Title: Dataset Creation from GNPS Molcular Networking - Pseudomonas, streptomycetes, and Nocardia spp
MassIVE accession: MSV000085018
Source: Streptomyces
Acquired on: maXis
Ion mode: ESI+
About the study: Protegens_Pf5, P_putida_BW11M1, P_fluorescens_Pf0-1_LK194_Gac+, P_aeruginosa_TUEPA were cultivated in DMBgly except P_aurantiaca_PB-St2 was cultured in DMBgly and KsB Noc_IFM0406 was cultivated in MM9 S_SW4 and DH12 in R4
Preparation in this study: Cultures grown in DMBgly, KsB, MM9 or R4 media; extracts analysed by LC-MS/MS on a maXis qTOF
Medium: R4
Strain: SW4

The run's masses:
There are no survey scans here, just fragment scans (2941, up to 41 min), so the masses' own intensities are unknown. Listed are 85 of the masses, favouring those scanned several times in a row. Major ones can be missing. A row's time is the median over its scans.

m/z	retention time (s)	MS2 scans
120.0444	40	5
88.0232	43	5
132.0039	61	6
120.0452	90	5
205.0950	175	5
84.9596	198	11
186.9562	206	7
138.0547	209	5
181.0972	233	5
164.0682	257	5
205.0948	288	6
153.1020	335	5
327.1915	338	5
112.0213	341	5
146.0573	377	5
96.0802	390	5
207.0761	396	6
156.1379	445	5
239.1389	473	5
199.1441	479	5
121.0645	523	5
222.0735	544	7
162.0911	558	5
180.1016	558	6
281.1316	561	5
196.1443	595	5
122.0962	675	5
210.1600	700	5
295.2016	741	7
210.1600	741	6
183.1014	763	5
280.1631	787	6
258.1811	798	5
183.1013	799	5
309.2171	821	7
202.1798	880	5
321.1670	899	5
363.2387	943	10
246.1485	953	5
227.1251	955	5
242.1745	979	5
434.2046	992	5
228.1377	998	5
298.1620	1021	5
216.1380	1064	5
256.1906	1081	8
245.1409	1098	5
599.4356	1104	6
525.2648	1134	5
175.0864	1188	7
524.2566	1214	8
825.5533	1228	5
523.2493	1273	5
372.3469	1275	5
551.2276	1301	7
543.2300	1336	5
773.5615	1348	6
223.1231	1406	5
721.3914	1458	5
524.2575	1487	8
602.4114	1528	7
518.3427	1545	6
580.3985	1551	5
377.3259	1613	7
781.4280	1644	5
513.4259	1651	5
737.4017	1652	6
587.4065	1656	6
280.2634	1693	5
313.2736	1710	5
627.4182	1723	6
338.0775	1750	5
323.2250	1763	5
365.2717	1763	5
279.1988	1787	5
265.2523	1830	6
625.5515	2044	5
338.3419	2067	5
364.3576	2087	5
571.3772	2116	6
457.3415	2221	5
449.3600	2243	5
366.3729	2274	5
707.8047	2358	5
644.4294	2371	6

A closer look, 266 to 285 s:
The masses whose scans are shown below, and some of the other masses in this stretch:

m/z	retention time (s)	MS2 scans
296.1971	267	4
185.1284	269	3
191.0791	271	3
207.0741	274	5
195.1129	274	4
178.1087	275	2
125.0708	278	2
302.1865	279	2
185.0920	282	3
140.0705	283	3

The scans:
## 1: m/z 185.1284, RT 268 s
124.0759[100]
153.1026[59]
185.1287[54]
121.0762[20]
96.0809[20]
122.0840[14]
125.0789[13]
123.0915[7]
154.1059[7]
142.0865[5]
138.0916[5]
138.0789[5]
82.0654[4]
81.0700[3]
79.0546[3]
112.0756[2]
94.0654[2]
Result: C9H17N2O2+; most likely C9H16N2O2 as [M+H]+. No structure assigned. Confidence 0.96.
Annotated peaks: 82.0654: C5H8N+ (C4H9NO2 lost); 96.0809: C6H10N+ (C3H7NO2 lost); 121.0762: C7H9N2+; 122.0840: C7H10N2+•; 123.0915: C7H11N2+ (C2H6O2 lost); 124.0759: C7H10NO+ (C2H7NO lost); 138.0916: C8H12NO+ (CH5NO lost); 142.0865: C7H12NO2+ (C2H5N lost); 153.1026: C8H13N2O+ (CH4O lost); 185.1287: precursor

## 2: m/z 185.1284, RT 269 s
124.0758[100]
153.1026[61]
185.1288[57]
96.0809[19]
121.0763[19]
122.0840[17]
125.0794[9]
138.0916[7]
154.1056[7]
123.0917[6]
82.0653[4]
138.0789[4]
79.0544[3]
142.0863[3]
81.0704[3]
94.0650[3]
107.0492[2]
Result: C9H17N2O2+; most likely C9H16N2O2 as [M+H]+. No structure assigned. Confidence 0.96.
Annotated peaks: 82.0653: C5H8N+ (C4H9NO2 lost); 96.0809: C6H10N+ (C3H7NO2 lost); 121.0763: C7H9N2+; 122.0840: C7H10N2+•; 123.0917: C7H11N2+ (C2H6O2 lost); 124.0758: C7H10NO+ (C2H7NO lost); 138.0916: C8H12NO+ (CH5NO lost); 153.1026: C8H13N2O+ (CH4O lost); 185.1288: precursor

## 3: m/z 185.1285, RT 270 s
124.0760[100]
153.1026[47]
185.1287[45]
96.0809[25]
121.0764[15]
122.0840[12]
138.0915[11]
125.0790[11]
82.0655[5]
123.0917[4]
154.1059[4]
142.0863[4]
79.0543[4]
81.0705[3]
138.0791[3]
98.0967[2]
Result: C9H17N2O2+; most likely C9H16N2O2 as [M+H]+. No structure assigned. Confidence 0.95.
Annotated peaks: 82.0655: C5H8N+ (C4H9NO2 lost); 96.0809: C6H10N+ (C3H7NO2 lost); 121.0764: C7H9N2+; 122.0840: C7H10N2+•; 123.0917: C7H11N2+ (C2H6O2 lost); 124.0760: C7H10NO+ (C2H7NO lost); 138.0915: C8H12NO+ (CH5NO lost); 153.1026: C8H13N2O+ (CH4O lost); 185.1287: precursor

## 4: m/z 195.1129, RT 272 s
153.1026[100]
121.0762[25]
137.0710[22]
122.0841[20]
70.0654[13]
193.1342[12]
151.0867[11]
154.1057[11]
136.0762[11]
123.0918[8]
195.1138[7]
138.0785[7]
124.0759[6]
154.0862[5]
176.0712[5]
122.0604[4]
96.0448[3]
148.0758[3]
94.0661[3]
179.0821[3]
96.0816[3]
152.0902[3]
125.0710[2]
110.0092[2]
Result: Ion formula C10H15N2O2+; adduct and structure open. Confidence 1.00.
Annotated peaks: 70.0654: C4H8N+ (C6H7NO2 lost); 121.0762: C7H9N2+ (C3H6O2 lost); 122.0841: C7H10N2+•; 123.0918: C7H11N2+ (C3H4O2 lost); 124.0759: C7H10NO+ (C3H5NO lost); 136.0762: C8H10NO+ (C2H5NO lost); 137.0710: C7H9N2O+ (C3H6O lost); 151.0867: C8H11N2O+ (C2H4O lost); 153.1026: C8H13N2O+ (C2H2O lost); 154.0862: C8H12NO2+ (C2H3N lost); 195.1138: precursor

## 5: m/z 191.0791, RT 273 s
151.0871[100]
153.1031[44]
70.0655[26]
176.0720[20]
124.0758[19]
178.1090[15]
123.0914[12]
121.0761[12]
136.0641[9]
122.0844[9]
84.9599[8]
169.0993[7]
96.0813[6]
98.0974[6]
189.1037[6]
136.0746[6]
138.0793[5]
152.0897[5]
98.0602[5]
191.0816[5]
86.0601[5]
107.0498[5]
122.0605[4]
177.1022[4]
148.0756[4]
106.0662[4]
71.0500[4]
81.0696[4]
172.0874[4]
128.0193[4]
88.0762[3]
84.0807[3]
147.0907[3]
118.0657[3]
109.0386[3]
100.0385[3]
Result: Best ion formula, uncertain: C8H12N2NaO2+. Another ion of the same compound would help confirm this. Confidence 0.52.
Annotated peaks: 70.0655: C4H8N+ (C4H4NNaO2 lost); 86.0601: C4H8NO+ (C4H4NNaO lost); 96.0813: C6H10N+ (C2H2NNaO2 lost); 98.0602: C5H8NO+ (C3H4NNaO lost); 98.0974: C6H12N+ (C2NNaO2 lost); 106.0662: C7H8N+ (CH4NNaO2 lost); 107.0498: C7H7O+ (CH5N2NaO lost); 121.0761: C7H9N2+ (CH3NaO2 lost); 122.0605: C7H8NO+ (CH4NNaO lost); 123.0914: C7H11N2+ (CHNaO2 lost); 124.0758: C7H10NO+ (CH2NNaO lost); 151.0871: C8H11N2O+ (HNaO lost); 191.0816: precursor

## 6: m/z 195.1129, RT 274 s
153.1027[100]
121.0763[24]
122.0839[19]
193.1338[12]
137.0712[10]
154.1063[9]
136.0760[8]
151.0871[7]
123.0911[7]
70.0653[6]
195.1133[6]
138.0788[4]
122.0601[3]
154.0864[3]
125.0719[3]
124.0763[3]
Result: C10H15N2O2+; most likely C10H14N2O2 as [M+H]+. No structure assigned. Confidence 0.97.
Annotated peaks: 70.0653: C4H8N+ (C6H7NO2 lost); 121.0763: C7H9N2+ (C3H6O2 lost); 122.0839: C7H10N2+•; 123.0911: C7H11N2+ (C3H4O2 lost); 136.0760: C8H10NO+ (C2H5NO lost); 137.0712: C7H9N2O+ (C3H6O lost); 151.0871: C8H11N2O+ (C2H4O lost); 153.1027: C8H13N2O+ (C2H2O lost); 195.1133: precursor

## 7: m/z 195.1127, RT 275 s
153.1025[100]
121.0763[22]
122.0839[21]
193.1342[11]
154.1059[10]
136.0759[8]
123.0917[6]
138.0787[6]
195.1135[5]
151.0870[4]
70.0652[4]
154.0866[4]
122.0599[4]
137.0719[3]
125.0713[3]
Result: Ion formula C10H15N2O2+; adduct and structure open. Confidence 1.00.
Annotated peaks: 70.0652: C4H8N+ (C6H7NO2 lost); 121.0763: C7H9N2+ (C3H6O2 lost); 122.0839: C7H10N2+•; 123.0917: C7H11N2+ (C3H4O2 lost); 136.0759: C8H10NO+ (C2H5NO lost); 151.0870: C8H11N2O+ (C2H4O lost); 153.1025: C8H13N2O+ (C2H2O lost); 154.0866: C8H12NO2+ (C2H3N lost); 195.1135: precursor

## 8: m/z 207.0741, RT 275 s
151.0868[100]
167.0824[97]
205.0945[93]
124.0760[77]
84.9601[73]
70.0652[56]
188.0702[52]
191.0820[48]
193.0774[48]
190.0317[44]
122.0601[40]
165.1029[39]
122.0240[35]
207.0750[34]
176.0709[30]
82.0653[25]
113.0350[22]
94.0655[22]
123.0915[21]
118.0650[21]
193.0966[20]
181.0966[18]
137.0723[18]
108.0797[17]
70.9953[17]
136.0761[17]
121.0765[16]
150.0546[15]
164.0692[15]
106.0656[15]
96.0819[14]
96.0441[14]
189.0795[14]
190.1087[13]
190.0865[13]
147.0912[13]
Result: Ion formula C8H12N2NaO3+; adduct and structure open. Another ion of the same compound would help confirm this. Confidence 0.93.
Annotated peaks: 70.0652: C4H8N+ (C4H4NNaO3 lost); 82.0653: C5H8N+ (C3H4NNaO3 lost); 94.0655: C6H8N+ (C2H4NNaO3 lost); 96.0441: C5H6NO+ (C3H6NNaO2 lost); 96.0819: C6H10N+ (C2H2NNaO3 lost); 106.0656: C7H8N+ (CH4NNaO3 lost); 113.0350: C4H5N2O2+ (C4H7NaO lost); 118.0650: C8H8N+; 121.0765: C7H9N2+ (CH3NaO3 lost); 122.0240: C6H4NO2+; 122.0601: C7H8NO+ (CH4NNaO2 lost); 123.0915: C7H11N2+ (CHNaO3 lost); 124.0760: C7H10NO+ (CH2NNaO2 lost); 136.0761: C8H10NO+ (H2NNaO2 lost); 150.0546: C8H8NO2+; 164.0692: C7H11NNaO2+ (HNCO lost); 167.0824: C8H11N2O2+ (HNaO lost); 207.0750: precursor

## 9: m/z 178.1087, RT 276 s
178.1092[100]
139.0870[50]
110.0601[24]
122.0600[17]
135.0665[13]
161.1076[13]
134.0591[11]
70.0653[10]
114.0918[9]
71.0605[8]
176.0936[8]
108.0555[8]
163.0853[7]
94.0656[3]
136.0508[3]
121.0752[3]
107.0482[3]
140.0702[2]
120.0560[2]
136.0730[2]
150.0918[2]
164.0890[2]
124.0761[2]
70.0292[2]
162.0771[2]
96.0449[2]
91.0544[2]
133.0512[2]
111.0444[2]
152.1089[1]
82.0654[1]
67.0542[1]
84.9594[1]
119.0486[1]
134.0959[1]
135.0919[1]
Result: C8H12N5+; most likely C8H11N5 as [M+H]+. No structure assigned.

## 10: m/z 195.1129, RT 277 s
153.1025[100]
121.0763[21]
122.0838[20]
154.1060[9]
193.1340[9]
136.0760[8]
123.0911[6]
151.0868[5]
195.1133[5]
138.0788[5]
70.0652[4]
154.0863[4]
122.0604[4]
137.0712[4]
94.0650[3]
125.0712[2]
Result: C10H15N2O2+; most likely C10H14N2O2 as [M+H]+. No structure assigned. Confidence 0.97.
Annotated peaks: 70.0652: C4H8N+ (C6H7NO2 lost); 121.0763: C7H9N2+ (C3H6O2 lost); 122.0604: C7H8NO+ (C3H7NO lost); 122.0838: C7H10N2+•; 123.0911: C7H11N2+ (C3H4O2 lost); 136.0760: C8H10NO+ (C2H5NO lost); 151.0868: C8H11N2O+ (C2H4O lost); 153.1025: C8H13N2O+ (C2H2O lost); 154.0863: C8H12NO2+ (C2H3N lost); 195.1133: precursor

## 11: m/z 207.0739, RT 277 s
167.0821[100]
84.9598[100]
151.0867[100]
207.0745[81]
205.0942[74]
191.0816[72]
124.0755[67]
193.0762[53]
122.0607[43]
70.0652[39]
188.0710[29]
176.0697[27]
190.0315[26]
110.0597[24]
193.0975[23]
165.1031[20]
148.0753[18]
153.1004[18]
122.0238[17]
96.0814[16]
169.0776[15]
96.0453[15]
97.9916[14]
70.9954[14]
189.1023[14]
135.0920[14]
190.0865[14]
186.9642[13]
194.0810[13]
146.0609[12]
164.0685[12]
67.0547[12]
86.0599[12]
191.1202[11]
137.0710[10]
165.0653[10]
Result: Ion formula C8H12N2NaO3+; adduct and structure open. Another ion of the same compound would help confirm this.

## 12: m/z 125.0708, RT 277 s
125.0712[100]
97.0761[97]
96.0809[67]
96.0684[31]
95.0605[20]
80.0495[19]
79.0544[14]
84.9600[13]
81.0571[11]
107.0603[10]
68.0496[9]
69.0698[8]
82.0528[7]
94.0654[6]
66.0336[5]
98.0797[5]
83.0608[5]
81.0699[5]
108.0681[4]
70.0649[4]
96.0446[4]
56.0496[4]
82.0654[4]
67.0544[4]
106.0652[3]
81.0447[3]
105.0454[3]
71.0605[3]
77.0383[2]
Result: C6H9N2O+; most likely C6H8N2O as [M+H]+. No structure assigned. Confidence 0.94.
Candidates for C6H8N2O [M+H]+, with the chance of each: 0.20 Cn1cnc(CC=O)c1; 0.80 not listed
Annotated peaks: 66.0336: C4H4N+ (C2H5NO lost); 68.0496: C4H6N+ (C2H3NO lost); 69.0698: C5H9+ (CN2O lost); 70.0649: C4H8N+ (C2HNO lost); 80.0495: C5H6N+ (CH3NO lost); 83.0608: C4H7N2+ (C2H2O lost); 95.0605: C5H7N2+ (CH2O lost); 96.0446: C5H6NO+ (CH3N lost); 97.0761: C5H9N2+ (CO lost); 107.0603: C6H7N2+ (H2O lost); 125.0712: precursor

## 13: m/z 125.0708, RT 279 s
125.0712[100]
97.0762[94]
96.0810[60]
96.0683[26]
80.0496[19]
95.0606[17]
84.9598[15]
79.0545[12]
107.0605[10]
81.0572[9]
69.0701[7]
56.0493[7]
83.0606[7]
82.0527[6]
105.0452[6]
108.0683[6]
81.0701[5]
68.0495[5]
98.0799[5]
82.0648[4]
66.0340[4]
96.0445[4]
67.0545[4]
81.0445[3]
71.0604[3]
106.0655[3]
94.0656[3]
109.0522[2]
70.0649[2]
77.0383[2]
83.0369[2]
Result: C6H9N2O+; most likely C6H8N2O as [M+H]+. No structure assigned. Confidence 0.94.
Candidates for C6H8N2O [M+H]+, with the chance of each: 0.20 Cn1cnc(CC=O)c1; 0.80 not listed
Annotated peaks: 56.0493: C3H6N+ (C3H3NO lost); 66.0340: C4H4N+ (C2H5NO lost); 67.0545: C5H7+ (CH2N2O lost); 68.0495: C4H6N+ (C2H3NO lost); 69.0701: C5H9+ (CN2O lost); 80.0496: C5H6N+ (CH3NO lost); 82.0648: C5H8N+ (HNCO lost); 83.0606: C4H7N2+ (C2H2O lost); 95.0606: C5H7N2+ (CH2O lost); 96.0445: C5H6NO+ (CH3N lost); 97.0762: C5H9N2+ (CO lost); 107.0605: C6H7N2+ (H2O lost); 125.0712: precursor

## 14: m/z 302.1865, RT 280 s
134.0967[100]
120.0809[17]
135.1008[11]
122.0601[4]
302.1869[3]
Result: Ranked ion formulas (unconfirmed): C17H24N3O2+ 0.60. Top candidate: [M+H]+ of C17H23N3O2. If C17H24N3O2+: assigned ions: 134.0967 C9H12N+, 120.0809 C8H10N+.

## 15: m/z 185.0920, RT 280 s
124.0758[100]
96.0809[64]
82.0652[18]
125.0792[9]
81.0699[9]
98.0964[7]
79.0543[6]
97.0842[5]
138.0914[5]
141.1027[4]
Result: Ion formula C8H13N2O3+; adduct and structure open. Confidence 0.99.
Annotated peaks: 79.0543: C6H7+ (C2H6N2O3 lost); 81.0699: C6H9+ (C2H4N2O3 lost); 82.0652: C5H8N+ (C3H5NO3 lost); 96.0809: C6H10N+ (C2H3NO3 lost); 98.0964: C6H12N+ (C2HNO3 lost); 124.0758: C7H10NO+ (CH3NO2 lost); 141.1027: C7H13N2O+ (CO2 lost)

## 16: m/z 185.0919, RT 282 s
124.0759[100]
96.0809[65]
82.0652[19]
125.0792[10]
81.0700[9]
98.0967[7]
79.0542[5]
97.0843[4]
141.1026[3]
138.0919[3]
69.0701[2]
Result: Ion formula C8H13N2O3+; adduct and structure open. Confidence 0.99.
Annotated peaks: 79.0542: C6H7+ (C2H6N2O3 lost); 81.0700: C6H9+ (C2H4N2O3 lost); 82.0652: C5H8N+ (C3H5NO3 lost); 96.0809: C6H10N+ (C2H3NO3 lost); 98.0967: C6H12N+ (C2HNO3 lost); 124.0759: C7H10NO+ (CH3NO2 lost)

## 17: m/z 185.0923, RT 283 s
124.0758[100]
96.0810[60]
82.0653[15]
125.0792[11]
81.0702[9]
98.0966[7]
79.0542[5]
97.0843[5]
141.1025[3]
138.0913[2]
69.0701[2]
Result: Ion formula C8H13N2O3+; adduct and structure open. Confidence 0.99.
Annotated peaks: 79.0542: C6H7+ (C2H6N2O3 lost); 81.0702: C6H9+ (C2H4N2O3 lost); 82.0653: C5H8N+ (C3H5NO3 lost); 96.0810: C6H10N+ (C2H3NO3 lost); 98.0966: C6H12N+ (C2HNO3 lost); 124.0758: C7H10NO+ (CH3NO2 lost)

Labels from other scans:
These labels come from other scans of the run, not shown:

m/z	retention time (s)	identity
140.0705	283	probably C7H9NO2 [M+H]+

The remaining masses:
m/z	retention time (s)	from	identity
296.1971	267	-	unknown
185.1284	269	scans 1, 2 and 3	probably C9H16N2O2 [M+H]+
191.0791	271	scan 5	tentatively C8H12N2NaO2+
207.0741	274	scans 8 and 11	probably C8H12N2NaO3+
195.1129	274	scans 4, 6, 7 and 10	probably C10H14N2O2 [M+H]+
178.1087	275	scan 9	probably C8H11N5 [M+H]+
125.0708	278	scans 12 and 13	probably C6H8N2O [M+H]+
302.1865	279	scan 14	unknown
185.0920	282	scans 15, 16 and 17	C8H13N2O3+